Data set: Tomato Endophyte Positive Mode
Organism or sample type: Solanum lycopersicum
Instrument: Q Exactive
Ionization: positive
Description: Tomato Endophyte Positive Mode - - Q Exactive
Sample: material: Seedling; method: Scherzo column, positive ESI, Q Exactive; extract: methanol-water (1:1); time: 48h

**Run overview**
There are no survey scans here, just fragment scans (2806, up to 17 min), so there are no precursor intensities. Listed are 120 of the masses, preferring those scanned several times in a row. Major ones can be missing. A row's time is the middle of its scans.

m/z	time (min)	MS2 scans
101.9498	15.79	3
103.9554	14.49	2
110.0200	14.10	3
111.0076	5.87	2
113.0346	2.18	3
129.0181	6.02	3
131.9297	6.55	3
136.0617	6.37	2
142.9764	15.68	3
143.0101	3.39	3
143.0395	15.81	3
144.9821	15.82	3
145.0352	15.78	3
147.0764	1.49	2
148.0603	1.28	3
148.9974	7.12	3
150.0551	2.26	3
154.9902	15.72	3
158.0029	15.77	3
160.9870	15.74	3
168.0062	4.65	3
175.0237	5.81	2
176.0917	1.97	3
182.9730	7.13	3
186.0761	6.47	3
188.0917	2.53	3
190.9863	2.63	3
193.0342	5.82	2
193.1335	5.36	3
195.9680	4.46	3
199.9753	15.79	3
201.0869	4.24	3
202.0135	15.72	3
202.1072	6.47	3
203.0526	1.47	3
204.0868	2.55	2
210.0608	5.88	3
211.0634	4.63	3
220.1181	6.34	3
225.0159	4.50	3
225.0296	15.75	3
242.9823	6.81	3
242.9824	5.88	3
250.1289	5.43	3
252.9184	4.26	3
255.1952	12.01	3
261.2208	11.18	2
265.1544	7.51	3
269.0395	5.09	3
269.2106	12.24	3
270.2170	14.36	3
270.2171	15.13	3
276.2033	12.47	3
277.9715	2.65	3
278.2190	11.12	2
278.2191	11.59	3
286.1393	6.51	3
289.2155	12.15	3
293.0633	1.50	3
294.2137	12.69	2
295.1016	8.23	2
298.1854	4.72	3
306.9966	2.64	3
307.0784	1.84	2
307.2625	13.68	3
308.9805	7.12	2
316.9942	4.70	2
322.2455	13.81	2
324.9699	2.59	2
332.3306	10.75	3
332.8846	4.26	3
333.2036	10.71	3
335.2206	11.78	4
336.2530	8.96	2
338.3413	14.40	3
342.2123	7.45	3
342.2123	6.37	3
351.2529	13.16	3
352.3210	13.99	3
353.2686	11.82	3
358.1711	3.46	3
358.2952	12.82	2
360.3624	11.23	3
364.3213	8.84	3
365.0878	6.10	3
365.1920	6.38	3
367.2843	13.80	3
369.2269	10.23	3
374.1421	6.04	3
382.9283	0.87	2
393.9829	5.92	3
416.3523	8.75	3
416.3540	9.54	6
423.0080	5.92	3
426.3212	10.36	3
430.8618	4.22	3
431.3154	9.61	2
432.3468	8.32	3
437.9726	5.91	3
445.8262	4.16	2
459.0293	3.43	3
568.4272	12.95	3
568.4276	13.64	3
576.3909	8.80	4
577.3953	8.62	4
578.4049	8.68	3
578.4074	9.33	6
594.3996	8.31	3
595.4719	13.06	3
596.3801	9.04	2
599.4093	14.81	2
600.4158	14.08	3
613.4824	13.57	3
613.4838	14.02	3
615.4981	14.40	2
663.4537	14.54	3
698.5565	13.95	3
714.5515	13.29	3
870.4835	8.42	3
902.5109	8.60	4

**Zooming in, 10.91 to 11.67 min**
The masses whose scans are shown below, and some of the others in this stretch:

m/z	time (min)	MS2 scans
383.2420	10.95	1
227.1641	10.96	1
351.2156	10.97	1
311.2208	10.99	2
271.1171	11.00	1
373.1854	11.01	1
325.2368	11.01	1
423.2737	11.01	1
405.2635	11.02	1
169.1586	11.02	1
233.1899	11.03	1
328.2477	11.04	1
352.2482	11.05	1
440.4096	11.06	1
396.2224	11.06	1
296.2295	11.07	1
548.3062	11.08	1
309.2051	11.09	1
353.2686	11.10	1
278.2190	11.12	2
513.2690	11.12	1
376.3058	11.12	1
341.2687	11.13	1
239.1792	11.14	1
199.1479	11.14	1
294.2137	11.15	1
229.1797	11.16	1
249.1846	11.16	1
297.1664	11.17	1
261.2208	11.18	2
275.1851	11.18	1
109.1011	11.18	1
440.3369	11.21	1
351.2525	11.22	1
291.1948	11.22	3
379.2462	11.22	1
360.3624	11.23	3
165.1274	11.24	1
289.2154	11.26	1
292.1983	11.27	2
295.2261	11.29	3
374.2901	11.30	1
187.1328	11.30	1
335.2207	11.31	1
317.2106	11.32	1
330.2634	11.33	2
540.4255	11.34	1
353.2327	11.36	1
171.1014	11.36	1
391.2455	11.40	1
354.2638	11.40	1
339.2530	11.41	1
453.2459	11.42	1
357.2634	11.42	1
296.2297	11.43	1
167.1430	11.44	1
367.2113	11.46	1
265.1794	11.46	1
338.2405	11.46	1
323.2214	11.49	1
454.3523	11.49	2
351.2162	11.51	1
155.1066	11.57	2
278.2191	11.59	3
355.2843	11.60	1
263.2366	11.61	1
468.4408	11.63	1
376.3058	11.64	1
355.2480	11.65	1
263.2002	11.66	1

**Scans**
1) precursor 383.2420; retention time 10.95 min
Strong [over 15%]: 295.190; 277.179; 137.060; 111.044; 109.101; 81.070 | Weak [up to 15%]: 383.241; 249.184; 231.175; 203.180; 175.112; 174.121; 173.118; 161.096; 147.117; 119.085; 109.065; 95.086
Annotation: Likely formula C21H34O6 ([M+H]+, ion C21H35O6+). Confidence 0.81.
Peak formulas, by exact mass: 81.070 = C6H9+; 95.086 = C7H11+; 109.065 = C7H9O+; 109.101 = C8H13+; 111.044 = C6H7O2+; 119.085 = C9H11+; 137.060 = C8H9O2+; 147.117 = C11H15+; 161.096 = C11H13O+; 173.118 = C9H17O3+; 175.112 = C12H15O+; 203.180 = C15H23+; 231.175 = C16H23O+; 249.184 = C16H25O2+; 277.179 = C17H25O3+; 295.190 = C17H27O4+; 383.241 = precursor

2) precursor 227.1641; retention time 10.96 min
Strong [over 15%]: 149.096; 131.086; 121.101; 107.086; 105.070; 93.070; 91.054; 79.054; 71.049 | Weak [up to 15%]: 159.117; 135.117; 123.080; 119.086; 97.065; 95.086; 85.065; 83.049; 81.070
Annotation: Likely formula C13H22O3 ([M+H]+, ion C13H23O3+). Confidence 0.86.
Peak formulas, by exact mass: 71.049 = C4H7O+; 79.054 = C6H7+; 81.070 = C6H9+; 83.049 = C5H7O+; 85.065 = C5H9O+; 91.054 = C7H7+; 93.070 = C7H9+; 95.086 = C7H11+; 97.065 = C6H9O+; 105.070 = C8H9+; 107.086 = C8H11+; 119.086 = C9H11+; 123.080 = C8H11O+; 131.086 = C10H11+; 149.096 = C10H13O+

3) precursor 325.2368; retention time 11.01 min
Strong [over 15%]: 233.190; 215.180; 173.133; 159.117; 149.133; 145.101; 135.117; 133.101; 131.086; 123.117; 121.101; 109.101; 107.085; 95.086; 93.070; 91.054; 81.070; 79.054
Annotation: Probably MG 16:3, C19H32O4, as [M+H]+. Confidence 0.88.
Peak formulas, by exact mass: 79.054 = C6H7+; 81.070 = C6H9+; 91.054 = C7H7+; 93.070 = C7H9+; 95.086 = C7H11+; 107.085 = C8H11+; 109.101 = C8H13+; 123.117 = C9H15+; 131.086 = C10H11+; 133.101 = C10H13+; 135.117 = C10H15+; 145.101 = C11H13+; 149.133 = C11H17+; 159.117 = C12H15+; 173.133 = C13H17+; 215.180 = C16H23+; 233.190 = C16H25O+

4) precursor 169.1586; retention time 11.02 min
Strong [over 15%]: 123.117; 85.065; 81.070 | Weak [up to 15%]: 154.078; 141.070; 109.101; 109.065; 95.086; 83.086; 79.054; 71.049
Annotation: Likely formula C11H20O ([M+H]+, ion C11H21O+). Confidence 0.81.
Peak formulas, by exact mass: 79.054 = C6H7+; 81.070 = C6H9+; 85.065 = C5H9O+; 95.086 = C7H11+; 123.117 = C9H15+

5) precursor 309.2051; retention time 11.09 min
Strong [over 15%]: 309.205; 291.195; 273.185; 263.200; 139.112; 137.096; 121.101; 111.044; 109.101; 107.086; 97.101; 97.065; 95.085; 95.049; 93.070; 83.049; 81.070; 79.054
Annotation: A weak lead: FA 18:4;O2, C18H28O4, [M+H]+. Confidence 0.55.
Peak formulas, by exact mass: 79.054 = C6H7+; 81.070 = C6H9+; 83.049 = C5H7O+; 93.070 = C7H9+; 95.049 = C6H7O+; 95.085 = C7H11+; 97.065 = C6H9O+; 97.101 = C7H13+; 107.086 = C8H11+; 109.101 = C8H13+; 111.044 = C6H7O2+; 137.096 = C9H13O+; 139.112 = C9H15O+; 263.200 = C17H27O2+; 273.185 = C18H25O2+; 291.195 = C18H27O3+; 309.205 = precursor

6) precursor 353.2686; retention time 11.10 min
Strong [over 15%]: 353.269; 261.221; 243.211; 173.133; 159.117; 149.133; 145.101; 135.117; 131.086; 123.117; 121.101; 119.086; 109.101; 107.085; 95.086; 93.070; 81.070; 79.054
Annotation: The ion is C21H37O4+. Confidence 1.00. Likely class: Fatty Acyls.
Peak formulas, by exact mass: 79.054 = C6H7+; 81.070 = C6H9+; 93.070 = C7H9+; 95.086 = C7H11+; 107.085 = C8H11+; 109.101 = C8H13+; 119.086 = C9H11+; 123.117 = C9H15+; 131.086 = C10H11+; 135.117 = C10H15+; 145.101 = C11H13+; 149.133 = C11H17+; 159.117 = C12H15+; 173.133 = C13H17+; 243.211 = C18H27+; 261.221 = C18H29O+; 353.269 = precursor

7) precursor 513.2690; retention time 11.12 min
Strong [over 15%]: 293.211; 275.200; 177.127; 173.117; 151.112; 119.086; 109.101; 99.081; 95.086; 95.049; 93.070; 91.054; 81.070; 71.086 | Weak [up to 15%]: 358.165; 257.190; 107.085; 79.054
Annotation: The ion is C26H41O10+. Confidence 0.92. Likely class: Carboxylic acids and derivatives.
Peak formulas, by exact mass: 71.086 = C5H11+; 79.054 = C6H7+; 81.070 = C6H9+; 91.054 = C7H7+; 93.070 = C7H9+; 95.049 = C6H7O+; 95.086 = C7H11+; 99.081 = C6H11O+; 107.085 = C8H11+; 109.101 = C8H13+; 119.086 = C9H11+; 151.112 = C10H15O+; 173.117 = C9H17O3+; 177.127 = C12H17O+; 257.190 = C18H25O+; 275.200 = C18H27O2+; 293.211 = C18H29O3+

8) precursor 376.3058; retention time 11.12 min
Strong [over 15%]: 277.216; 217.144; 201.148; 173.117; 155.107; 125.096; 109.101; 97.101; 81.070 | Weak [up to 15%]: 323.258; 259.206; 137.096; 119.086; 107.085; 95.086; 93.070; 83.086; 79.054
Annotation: Likely formula C20H38O5 ([M+NH4]+, ion C20H42NO5+). Confidence 0.91.
Peak formulas, by exact mass: 79.054 = C6H7+; 81.070 = C6H9+; 83.086 = C6H11+; 93.070 = C7H9+; 95.086 = C7H11+; 97.101 = C7H13+; 107.085 = C8H11+; 109.101 = C8H13+; 119.086 = C9H11+; 125.096 = C8H13O+; 137.096 = C9H13O+; 155.107 = C9H15O2+; 173.117 = C9H17O3+; 201.148 = C11H21O3+; 217.144 = C11H21O4+; 259.206 = C18H27O+; 277.216 = C18H29O2+; 323.258 = C20H35O3+

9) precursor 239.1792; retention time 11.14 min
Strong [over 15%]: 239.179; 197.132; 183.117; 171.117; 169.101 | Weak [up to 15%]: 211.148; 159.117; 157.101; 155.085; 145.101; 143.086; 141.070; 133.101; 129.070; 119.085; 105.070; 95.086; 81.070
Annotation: The ion is C18H23+. Confidence 0.96.
Peak formulas, by exact mass: 81.070 = C6H9+; 95.086 = C7H11+; 105.070 = C8H9+; 119.085 = C9H11+; 129.070 = C10H9+; 133.101 = C10H13+; 141.070 = C11H9+; 143.086 = C11H11+; 145.101 = C11H13+; 155.085 = C12H11+; 157.101 = C12H13+; 159.117 = C12H15+; 169.101 = C13H13+; 171.117 = C13H15+; 183.117 = C14H15+; 197.132 = C15H17+; 211.148 = C16H19+; 239.179 = precursor

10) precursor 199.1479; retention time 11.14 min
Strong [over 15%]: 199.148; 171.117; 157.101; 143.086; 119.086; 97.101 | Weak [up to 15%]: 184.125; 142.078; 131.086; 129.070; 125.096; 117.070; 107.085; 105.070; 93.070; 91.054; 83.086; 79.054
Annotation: The ion is C15H19+. Confidence 1.00.
Peak formulas, by exact mass: 79.054 = C6H7+; 83.086 = C6H11+; 91.054 = C7H7+; 93.070 = C7H9+; 97.101 = C7H13+; 105.070 = C8H9+; 107.085 = C8H11+; 117.070 = C9H9+; 119.086 = C9H11+; 129.070 = C10H9+; 131.086 = C10H11+; 142.078 = C11H10+•; 143.086 = C11H11+; 157.101 = C12H13+; 171.117 = C13H15+; 184.125 = C14H16+•; 199.148 = precursor

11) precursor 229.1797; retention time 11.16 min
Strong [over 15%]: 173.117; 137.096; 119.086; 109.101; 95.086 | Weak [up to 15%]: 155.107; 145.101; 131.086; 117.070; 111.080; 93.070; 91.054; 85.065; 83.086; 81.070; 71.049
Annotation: Likely formula C13H24O3 ([M+H]+, ion C13H25O3+). Confidence 0.93. Likely class: Fatty Acyls.
Possible structures for C13H24O3 [M+H]+ (probability): butyl 9-oxononanoate, CCCCOC(=O)CCCCCCCC=O (0.15); butyl 8-oxononanoate, CCCCOC(=O)CCCCCCC(C)=O (0.05); none of these (0.80)
Peak formulas, by exact mass: 81.070 = C6H9+; 83.086 = C6H11+; 85.065 = C5H9O+; 91.054 = C7H7+; 93.070 = C7H9+; 95.086 = C7H11+; 109.101 = C8H13+; 117.070 = C9H9+; 119.086 = C9H11+; 131.086 = C10H11+; 155.107 = C9H15O2+; 173.117 = C9H17O3+

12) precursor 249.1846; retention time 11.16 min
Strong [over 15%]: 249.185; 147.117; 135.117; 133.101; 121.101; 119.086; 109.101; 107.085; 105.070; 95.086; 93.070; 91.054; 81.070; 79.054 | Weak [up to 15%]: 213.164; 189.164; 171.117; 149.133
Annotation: The ion is C16H25O2+. Confidence 1.00.
Peak formulas, by exact mass: 79.054 = C6H7+; 81.070 = C6H9+; 91.054 = C7H7+; 93.070 = C7H9+; 95.086 = C7H11+; 105.070 = C8H9+; 107.085 = C8H11+; 109.101 = C8H13+; 119.086 = C9H11+; 133.101 = C10H13+; 135.117 = C10H15+; 147.117 = C11H15+; 149.133 = C11H17+; 171.117 = C13H15+; 189.164 = C14H21+; 213.164 = C16H21+; 249.185 = precursor

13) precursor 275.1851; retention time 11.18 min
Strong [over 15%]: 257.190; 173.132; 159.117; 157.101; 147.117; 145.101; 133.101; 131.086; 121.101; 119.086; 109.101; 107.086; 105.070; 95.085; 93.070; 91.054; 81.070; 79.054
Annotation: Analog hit: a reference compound | CC1C2=CC(=O)OC2(O)CC2C1C(O)CC1C(C)(CO)CCCC21C | [M+H]+ | delta -76.0313 | -C6H4. Likely C14H26O5, observed as [M+H]+. The formula is firmer than the structure.
Peak formulas, by exact mass: 79.054 = C6H7+; 81.070 = C6H9+; 91.054 = C7H7+; 93.070 = C7H9+; 95.085 = C7H11+; 105.070 = C8H9+; 107.086 = C8H11+; 109.101 = C8H13+; 119.086 = C9H11+; 131.086 = C10H11+; 133.101 = C10H13+; 145.101 = C11H13+; 147.117 = C11H15+; 157.101 = C12H13+; 159.117 = C12H15+; 173.132 = C13H17+

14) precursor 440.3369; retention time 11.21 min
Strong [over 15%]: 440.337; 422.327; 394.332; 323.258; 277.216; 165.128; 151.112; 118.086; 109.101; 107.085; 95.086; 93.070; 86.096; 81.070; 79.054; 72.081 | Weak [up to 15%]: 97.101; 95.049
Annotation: Likely formula C25H45NO5 ([M+H]+, ion C25H46NO5+). Confidence 0.83.
Peak formulas, by exact mass: 72.081 = C4H10N+; 79.054 = C6H7+; 81.070 = C6H9+; 86.096 = C5H12N+; 93.070 = C7H9+; 95.049 = C6H7O+; 95.086 = C7H11+; 97.101 = C7H13+; 107.085 = C8H11+; 109.101 = C8H13+; 118.086 = C5H12NO2+; 151.112 = C10H15O+; 165.128 = C11H17O+; 277.216 = C18H29O2+; 323.258 = C20H35O3+; 394.332 = C24H44NO3+; 422.327 = C25H44NO4+; 440.337 = precursor

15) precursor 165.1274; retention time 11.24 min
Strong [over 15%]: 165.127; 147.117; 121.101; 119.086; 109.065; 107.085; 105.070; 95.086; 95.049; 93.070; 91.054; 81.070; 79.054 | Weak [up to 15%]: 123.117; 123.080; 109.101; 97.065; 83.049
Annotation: The ion is C11H17O+. Confidence 1.00.
Peak formulas, by exact mass: 79.054 = C6H7+; 81.070 = C6H9+; 83.049 = C5H7O+; 91.054 = C7H7+; 93.070 = C7H9+; 95.049 = C6H7O+; 95.086 = C7H11+; 97.065 = C6H9O+; 105.070 = C8H9+; 107.085 = C8H11+; 109.065 = C7H9O+; 109.101 = C8H13+; 119.086 = C9H11+; 123.080 = C8H11O+; 123.117 = C9H15+; 147.117 = C11H15+; 165.127 = precursor

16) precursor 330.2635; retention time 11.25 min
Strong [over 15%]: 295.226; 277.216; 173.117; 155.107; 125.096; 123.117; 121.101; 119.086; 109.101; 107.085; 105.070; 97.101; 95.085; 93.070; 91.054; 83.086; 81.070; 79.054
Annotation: The ion is C18H36NO4+. Confidence 1.00.
Peak formulas, by exact mass: 79.054 = C6H7+; 81.070 = C6H9+; 83.086 = C6H11+; 91.054 = C7H7+; 93.070 = C7H9+; 95.085 = C7H11+; 97.101 = C7H13+; 105.070 = C8H9+; 107.085 = C8H11+; 109.101 = C8H13+; 119.086 = C9H11+; 123.117 = C9H15+; 125.096 = C8H13O+; 155.107 = C9H15O2+; 173.117 = C9H17O3+; 277.216 = C18H29O2+; 295.226 = C18H31O3+

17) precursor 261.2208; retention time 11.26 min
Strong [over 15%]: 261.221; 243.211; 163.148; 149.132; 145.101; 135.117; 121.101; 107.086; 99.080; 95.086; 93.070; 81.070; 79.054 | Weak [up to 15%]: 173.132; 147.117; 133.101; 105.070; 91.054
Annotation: The ion is C18H29O+. Confidence 1.00. Likely class: Fatty Acyls.
Peak formulas, by exact mass: 79.054 = C6H7+; 81.070 = C6H9+; 91.054 = C7H7+; 93.070 = C7H9+; 95.086 = C7H11+; 99.080 = C6H11O+; 105.070 = C8H9+; 107.086 = C8H11+; 133.101 = C10H13+; 135.117 = C10H15+; 145.101 = C11H13+; 147.117 = C11H15+; 149.132 = C11H17+; 163.148 = C12H19+; 173.132 = C13H17+; 243.211 = C18H27+; 261.221 = precursor

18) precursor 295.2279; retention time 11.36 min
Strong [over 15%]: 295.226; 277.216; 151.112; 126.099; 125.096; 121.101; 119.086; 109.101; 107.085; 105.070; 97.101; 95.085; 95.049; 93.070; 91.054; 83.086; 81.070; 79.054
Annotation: The ion is C18H31O3+. This scan alone may not settle the call. Confidence 0.95.
Peak formulas, by exact mass: 79.054 = C6H7+; 81.070 = C6H9+; 83.086 = C6H11+; 91.054 = C7H7+; 93.070 = C7H9+; 95.049 = C6H7O+; 95.085 = C7H11+; 97.101 = C7H13+; 105.070 = C8H9+; 107.085 = C8H11+; 109.101 = C8H13+; 119.086 = C9H11+; 125.096 = C8H13O+; 151.112 = C10H15O+; 277.216 = C18H29O2+; 295.226 = precursor

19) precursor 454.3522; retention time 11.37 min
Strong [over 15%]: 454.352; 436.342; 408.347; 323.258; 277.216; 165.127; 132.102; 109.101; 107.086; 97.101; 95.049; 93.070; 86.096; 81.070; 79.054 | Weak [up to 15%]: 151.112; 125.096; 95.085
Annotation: Likely formula C26H47NO5 ([M+H]+, ion C26H48NO5+). Confidence 0.78.
Peak formulas, by exact mass: 79.054 = C6H7+; 81.070 = C6H9+; 86.096 = C5H12N+; 93.070 = C7H9+; 95.049 = C6H7O+; 95.085 = C7H11+; 97.101 = C7H13+; 107.086 = C8H11+; 109.101 = C8H13+; 125.096 = C8H13O+; 132.102 = C6H14NO2+; 151.112 = C10H15O+; 165.127 = C11H17O+; 277.216 = C18H29O2+; 323.258 = C20H35O3+; 408.347 = C25H46NO3+; 436.342 = C26H46NO4+; 454.352 = precursor

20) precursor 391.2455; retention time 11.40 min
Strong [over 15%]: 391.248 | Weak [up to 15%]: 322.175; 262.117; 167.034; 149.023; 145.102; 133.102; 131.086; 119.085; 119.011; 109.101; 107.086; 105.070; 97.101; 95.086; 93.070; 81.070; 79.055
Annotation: Probably MG 18:3;O, C21H36O5, as [M+Na]+. Confidence 0.77.
Peak formulas, by exact mass: 79.055 = C6H7+; 81.070 = C6H9+; 93.070 = C7H9+; 95.086 = C7H11+; 97.101 = C7H13+; 105.070 = C8H9+; 107.086 = C8H11+; 109.101 = C8H13+; 119.011 = C5H4NaO2+; 119.085 = C9H11+; 131.086 = C10H11+; 133.102 = C10H13+; 145.102 = C11H13+; 149.023 = C8H5O3+; 167.034 = C8H7O4+; 262.117 = C13H19NaO4+•; 391.248 = precursor

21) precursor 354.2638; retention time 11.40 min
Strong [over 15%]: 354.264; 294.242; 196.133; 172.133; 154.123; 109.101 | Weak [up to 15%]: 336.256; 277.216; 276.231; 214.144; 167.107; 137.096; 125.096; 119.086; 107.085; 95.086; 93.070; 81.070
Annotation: The ion is C20H36NO4+. Confidence 0.98.
Peak formulas, by exact mass: 81.070 = C6H9+; 93.070 = C7H9+; 95.086 = C7H11+; 107.085 = C8H11+; 109.101 = C8H13+; 119.086 = C9H11+; 125.096 = C8H13O+; 137.096 = C9H13O+; 154.123 = C9H16NO+; 167.107 = C10H15O2+; 172.133 = C9H18NO2+; 196.133 = C11H18NO2+; 214.144 = C11H20NO3+; 277.216 = C18H29O2+; 294.242 = C18H32NO2+; 354.264 = precursor

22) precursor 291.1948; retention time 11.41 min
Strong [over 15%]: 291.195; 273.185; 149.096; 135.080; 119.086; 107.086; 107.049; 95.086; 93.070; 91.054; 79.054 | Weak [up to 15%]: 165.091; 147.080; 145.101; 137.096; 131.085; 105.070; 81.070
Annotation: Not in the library, but it fragments like FA 18:4 offset by +13.9793 = +O -H2. So [M+H]+ of C18H26O3. Reads as CH2 oxidized to a carbonyl. Treat the relationship as a lead only.
Peak formulas, by exact mass: 79.054 = C6H7+; 81.070 = C6H9+; 91.054 = C7H7+; 93.070 = C7H9+; 95.086 = C7H11+; 105.070 = C8H9+; 107.049 = C7H7O+; 107.086 = C8H11+; 119.086 = C9H11+; 131.085 = C10H11+; 135.080 = C9H11O+; 137.096 = C9H13O+; 145.101 = C11H13+; 147.080 = C10H11O+; 149.096 = C10H13O+; 165.091 = C10H13O2+; 273.185 = C18H25O2+; 291.195 = precursor

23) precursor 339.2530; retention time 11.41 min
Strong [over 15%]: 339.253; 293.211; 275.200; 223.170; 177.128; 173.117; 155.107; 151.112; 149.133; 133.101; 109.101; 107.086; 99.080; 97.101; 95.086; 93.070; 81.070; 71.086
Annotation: Likely formula C20H34O4 ([M+H]+, ion C20H35O4+). Confidence 0.79.
Peak formulas, by exact mass: 71.086 = C5H11+; 81.070 = C6H9+; 93.070 = C7H9+; 95.086 = C7H11+; 97.101 = C7H13+; 99.080 = C6H11O+; 107.086 = C8H11+; 109.101 = C8H13+; 133.101 = C10H13+; 149.133 = C11H17+; 151.112 = C10H15O+; 155.107 = C9H15O2+; 173.117 = C9H17O3+; 177.128 = C12H17O+; 223.170 = C14H23O2+; 275.200 = C18H27O2+; 293.211 = C18H29O3+; 339.253 = precursor

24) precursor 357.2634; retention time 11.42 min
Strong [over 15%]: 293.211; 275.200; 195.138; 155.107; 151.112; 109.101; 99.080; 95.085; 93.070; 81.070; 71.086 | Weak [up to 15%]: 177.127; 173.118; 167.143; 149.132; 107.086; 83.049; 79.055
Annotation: Likely formula C20H36O5 ([M+H]+, ion C20H37O5+). Confidence 0.93.
Peak formulas, by exact mass: 71.086 = C5H11+; 79.055 = C6H7+; 81.070 = C6H9+; 83.049 = C5H7O+; 93.070 = C7H9+; 95.085 = C7H11+; 99.080 = C6H11O+; 107.086 = C8H11+; 109.101 = C8H13+; 149.132 = C11H17+; 151.112 = C10H15O+; 155.107 = C9H15O2+; 167.143 = C11H19O+; 173.118 = C9H17O3+; 177.127 = C12H17O+; 195.138 = C12H19O2+; 275.200 = C18H27O2+; 293.211 = C18H29O3+

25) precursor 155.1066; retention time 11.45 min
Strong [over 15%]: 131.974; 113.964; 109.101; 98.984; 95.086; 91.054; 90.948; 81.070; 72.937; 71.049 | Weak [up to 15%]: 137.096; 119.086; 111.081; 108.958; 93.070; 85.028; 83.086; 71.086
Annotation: Likely formula C9H14O2 ([M+H]+, ion C9H15O2+). Much of the strong signal is not assigned to this ion.

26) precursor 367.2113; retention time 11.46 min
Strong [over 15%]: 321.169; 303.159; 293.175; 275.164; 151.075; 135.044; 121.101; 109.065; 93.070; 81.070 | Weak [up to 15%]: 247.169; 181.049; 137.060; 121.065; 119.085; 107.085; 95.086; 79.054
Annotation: Likely formula C20H30O6 ([M+H]+, ion C20H31O6+). Confidence 0.78.
Peak formulas, by exact mass: 79.054 = C6H7+; 81.070 = C6H9+; 93.070 = C7H9+; 95.086 = C7H11+; 107.085 = C8H11+; 109.065 = C7H9O+; 119.085 = C9H11+; 121.065 = C8H9O+; 135.044 = C8H7O2+; 137.060 = C8H9O2+; 151.075 = C9H11O2+; 181.049 = C9H9O4+; 247.169 = C16H23O2+; 275.164 = C17H23O3+; 293.175 = C17H25O4+; 303.159 = C18H23O4+; 321.169 = C18H25O5+

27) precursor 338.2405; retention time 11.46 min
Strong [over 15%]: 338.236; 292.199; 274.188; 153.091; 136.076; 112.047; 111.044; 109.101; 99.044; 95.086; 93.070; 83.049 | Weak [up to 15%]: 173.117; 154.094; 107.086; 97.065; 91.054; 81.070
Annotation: The ion is C20H33O4+. The selected precursor is its M+1 isotope peak. Confidence 0.98.

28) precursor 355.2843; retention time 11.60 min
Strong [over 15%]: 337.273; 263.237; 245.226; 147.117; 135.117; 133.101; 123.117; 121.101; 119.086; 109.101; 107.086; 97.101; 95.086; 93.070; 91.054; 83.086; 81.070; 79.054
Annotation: Likely formula C21H38O4 ([M+H]+, ion C21H39O4+). Confidence 0.93.
Peak formulas, by exact mass: 79.054 = C6H7+; 81.070 = C6H9+; 83.086 = C6H11+; 91.054 = C7H7+; 93.070 = C7H9+; 95.086 = C7H11+; 97.101 = C7H13+; 107.086 = C8H11+; 109.101 = C8H13+; 119.086 = C9H11+; 123.117 = C9H15+; 133.101 = C10H13+; 135.117 = C10H15+; 147.117 = C11H15+; 245.226 = C18H29+; 263.237 = C18H31O+; 337.273 = C21H37O3+

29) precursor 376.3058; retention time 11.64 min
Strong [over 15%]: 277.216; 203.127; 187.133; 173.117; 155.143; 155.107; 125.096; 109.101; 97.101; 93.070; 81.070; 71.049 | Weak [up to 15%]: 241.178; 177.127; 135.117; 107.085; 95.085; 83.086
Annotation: Likely formula C20H38O5 ([M+NH4]+, ion C20H42NO5+). Confidence 0.88. Likely class: Fatty Acyls.
Peak formulas, by exact mass: 71.049 = C4H7O+; 81.070 = C6H9+; 83.086 = C6H11+; 93.070 = C7H9+; 95.085 = C7H11+; 97.101 = C7H13+; 107.085 = C8H11+; 109.101 = C8H13+; 125.096 = C8H13O+; 135.117 = C10H15+; 155.107 = C9H15O2+; 155.143 = C10H19O+; 173.117 = C9H17O3+; 177.127 = C12H17O+; 187.133 = C10H19O3+; 203.127 = C10H19O4+; 277.216 = C18H29O2+

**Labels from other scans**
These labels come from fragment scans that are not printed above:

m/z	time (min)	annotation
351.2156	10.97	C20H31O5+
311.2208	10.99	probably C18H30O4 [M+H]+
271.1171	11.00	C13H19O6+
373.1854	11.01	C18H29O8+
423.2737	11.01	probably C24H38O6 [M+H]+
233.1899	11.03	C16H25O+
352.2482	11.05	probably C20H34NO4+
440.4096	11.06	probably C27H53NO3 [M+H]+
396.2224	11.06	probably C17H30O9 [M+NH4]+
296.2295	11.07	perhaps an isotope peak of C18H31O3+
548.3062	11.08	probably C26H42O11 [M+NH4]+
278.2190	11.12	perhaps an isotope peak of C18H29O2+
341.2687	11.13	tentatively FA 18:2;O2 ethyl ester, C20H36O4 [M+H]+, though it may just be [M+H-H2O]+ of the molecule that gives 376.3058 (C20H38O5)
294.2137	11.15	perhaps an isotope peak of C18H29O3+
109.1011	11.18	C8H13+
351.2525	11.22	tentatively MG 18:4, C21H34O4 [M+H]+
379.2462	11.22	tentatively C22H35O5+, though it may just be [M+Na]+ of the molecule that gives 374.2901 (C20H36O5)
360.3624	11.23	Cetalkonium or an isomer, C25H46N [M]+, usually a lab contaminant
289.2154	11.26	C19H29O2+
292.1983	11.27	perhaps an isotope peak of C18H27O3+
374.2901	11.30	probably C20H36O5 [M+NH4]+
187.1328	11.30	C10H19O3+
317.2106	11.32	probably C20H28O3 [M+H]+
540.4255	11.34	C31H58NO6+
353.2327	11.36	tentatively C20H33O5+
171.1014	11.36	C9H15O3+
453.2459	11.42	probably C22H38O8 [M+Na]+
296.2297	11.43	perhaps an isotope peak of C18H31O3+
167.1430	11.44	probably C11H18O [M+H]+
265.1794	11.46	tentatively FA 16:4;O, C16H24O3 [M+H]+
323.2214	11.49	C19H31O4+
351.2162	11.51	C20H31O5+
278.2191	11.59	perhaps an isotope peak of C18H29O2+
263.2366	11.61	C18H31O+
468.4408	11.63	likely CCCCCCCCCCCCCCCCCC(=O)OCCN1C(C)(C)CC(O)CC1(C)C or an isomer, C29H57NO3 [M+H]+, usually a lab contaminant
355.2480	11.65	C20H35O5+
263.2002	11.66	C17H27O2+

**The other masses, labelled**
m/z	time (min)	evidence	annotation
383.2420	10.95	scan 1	probably C21H34O6 [M+H]+
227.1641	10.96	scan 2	probably C13H22O3 [M+H]+
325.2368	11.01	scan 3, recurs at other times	likely MG 16:3, C19H32O4 [M+H]+ (perhaps background, or a peak's tail)
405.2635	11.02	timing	probably [M+H-H2O]+ of the molecule that gives 423.2737 (C24H38O6)
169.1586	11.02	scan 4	probably C11H20O [M+H]+
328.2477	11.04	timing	probably [M+NH4]+ of the molecule that gives 311.2208 (C18H30O4)
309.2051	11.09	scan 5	tentatively FA 18:4;O2, C18H28O4 [M+H]+
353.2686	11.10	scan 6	C21H37O4+
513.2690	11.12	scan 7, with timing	probably [M+H-H2O]+ of the molecule that gives 548.3062 (C26H42O11)
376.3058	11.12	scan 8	probably C20H38O5 [M+NH4]+
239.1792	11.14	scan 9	C18H23+
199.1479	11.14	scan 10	C15H19+
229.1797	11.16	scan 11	probably C13H24O3 [M+H]+
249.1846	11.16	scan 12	C16H25O2+
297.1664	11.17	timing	probably [M+Na]+ of the molecule that gives 275.1851 (C14H26O5)
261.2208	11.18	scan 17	C18H29O+
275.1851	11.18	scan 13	probably C14H26O5 [M+H]+
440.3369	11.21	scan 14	probably C25H45NO5 [M+H]+
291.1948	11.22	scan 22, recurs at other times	probably C18H26O3 [M+H]+ (perhaps background, or a peak's tail)
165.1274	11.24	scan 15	C11H17O+
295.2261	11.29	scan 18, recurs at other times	probably C18H31O3+ (perhaps background, or a peak's tail)
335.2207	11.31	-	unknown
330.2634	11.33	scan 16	C18H36NO4+
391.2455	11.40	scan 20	likely MG 18:3;O, C21H36O5 [M+Na]+
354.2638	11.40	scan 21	C20H36NO4+
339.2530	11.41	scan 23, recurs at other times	probably C20H34O4 [M+H]+ (perhaps background, or a peak's tail)
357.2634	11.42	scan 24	probably C20H36O5 [M+H]+
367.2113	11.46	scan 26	probably C20H30O6 [M+H]+
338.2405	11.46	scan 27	perhaps an isotope peak of C20H33O4+
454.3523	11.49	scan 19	probably C26H47NO5 [M+H]+
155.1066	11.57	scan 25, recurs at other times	probably C9H14O2 [M+H]+ (the spectrum may be mixed) (perhaps background, or a peak's tail)
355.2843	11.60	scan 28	probably C21H38O4 [M+H]+
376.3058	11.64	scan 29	probably C20H38O5 [M+NH4]+

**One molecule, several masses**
- At 10.99 min, 2 masses probably come from one molecule, C18H30O4: 311.2208 [M+H]+ and 328.2477 [M+NH4]+.
- At 11.01 min, 2 masses probably come from one molecule, C24H38O6: 423.2737 [M+H]+ and 405.2635 [M+H-H2O]+.
- At 11.08 min, 2 masses probably come from one molecule, C26H42O11: 548.3062 [M+NH4]+ and 513.2690 [M+H-H2O]+.
- At 11.18 min, 2 masses probably come from one molecule, C14H26O5: 275.1851 [M+H]+ and 297.1664 [M+Na]+.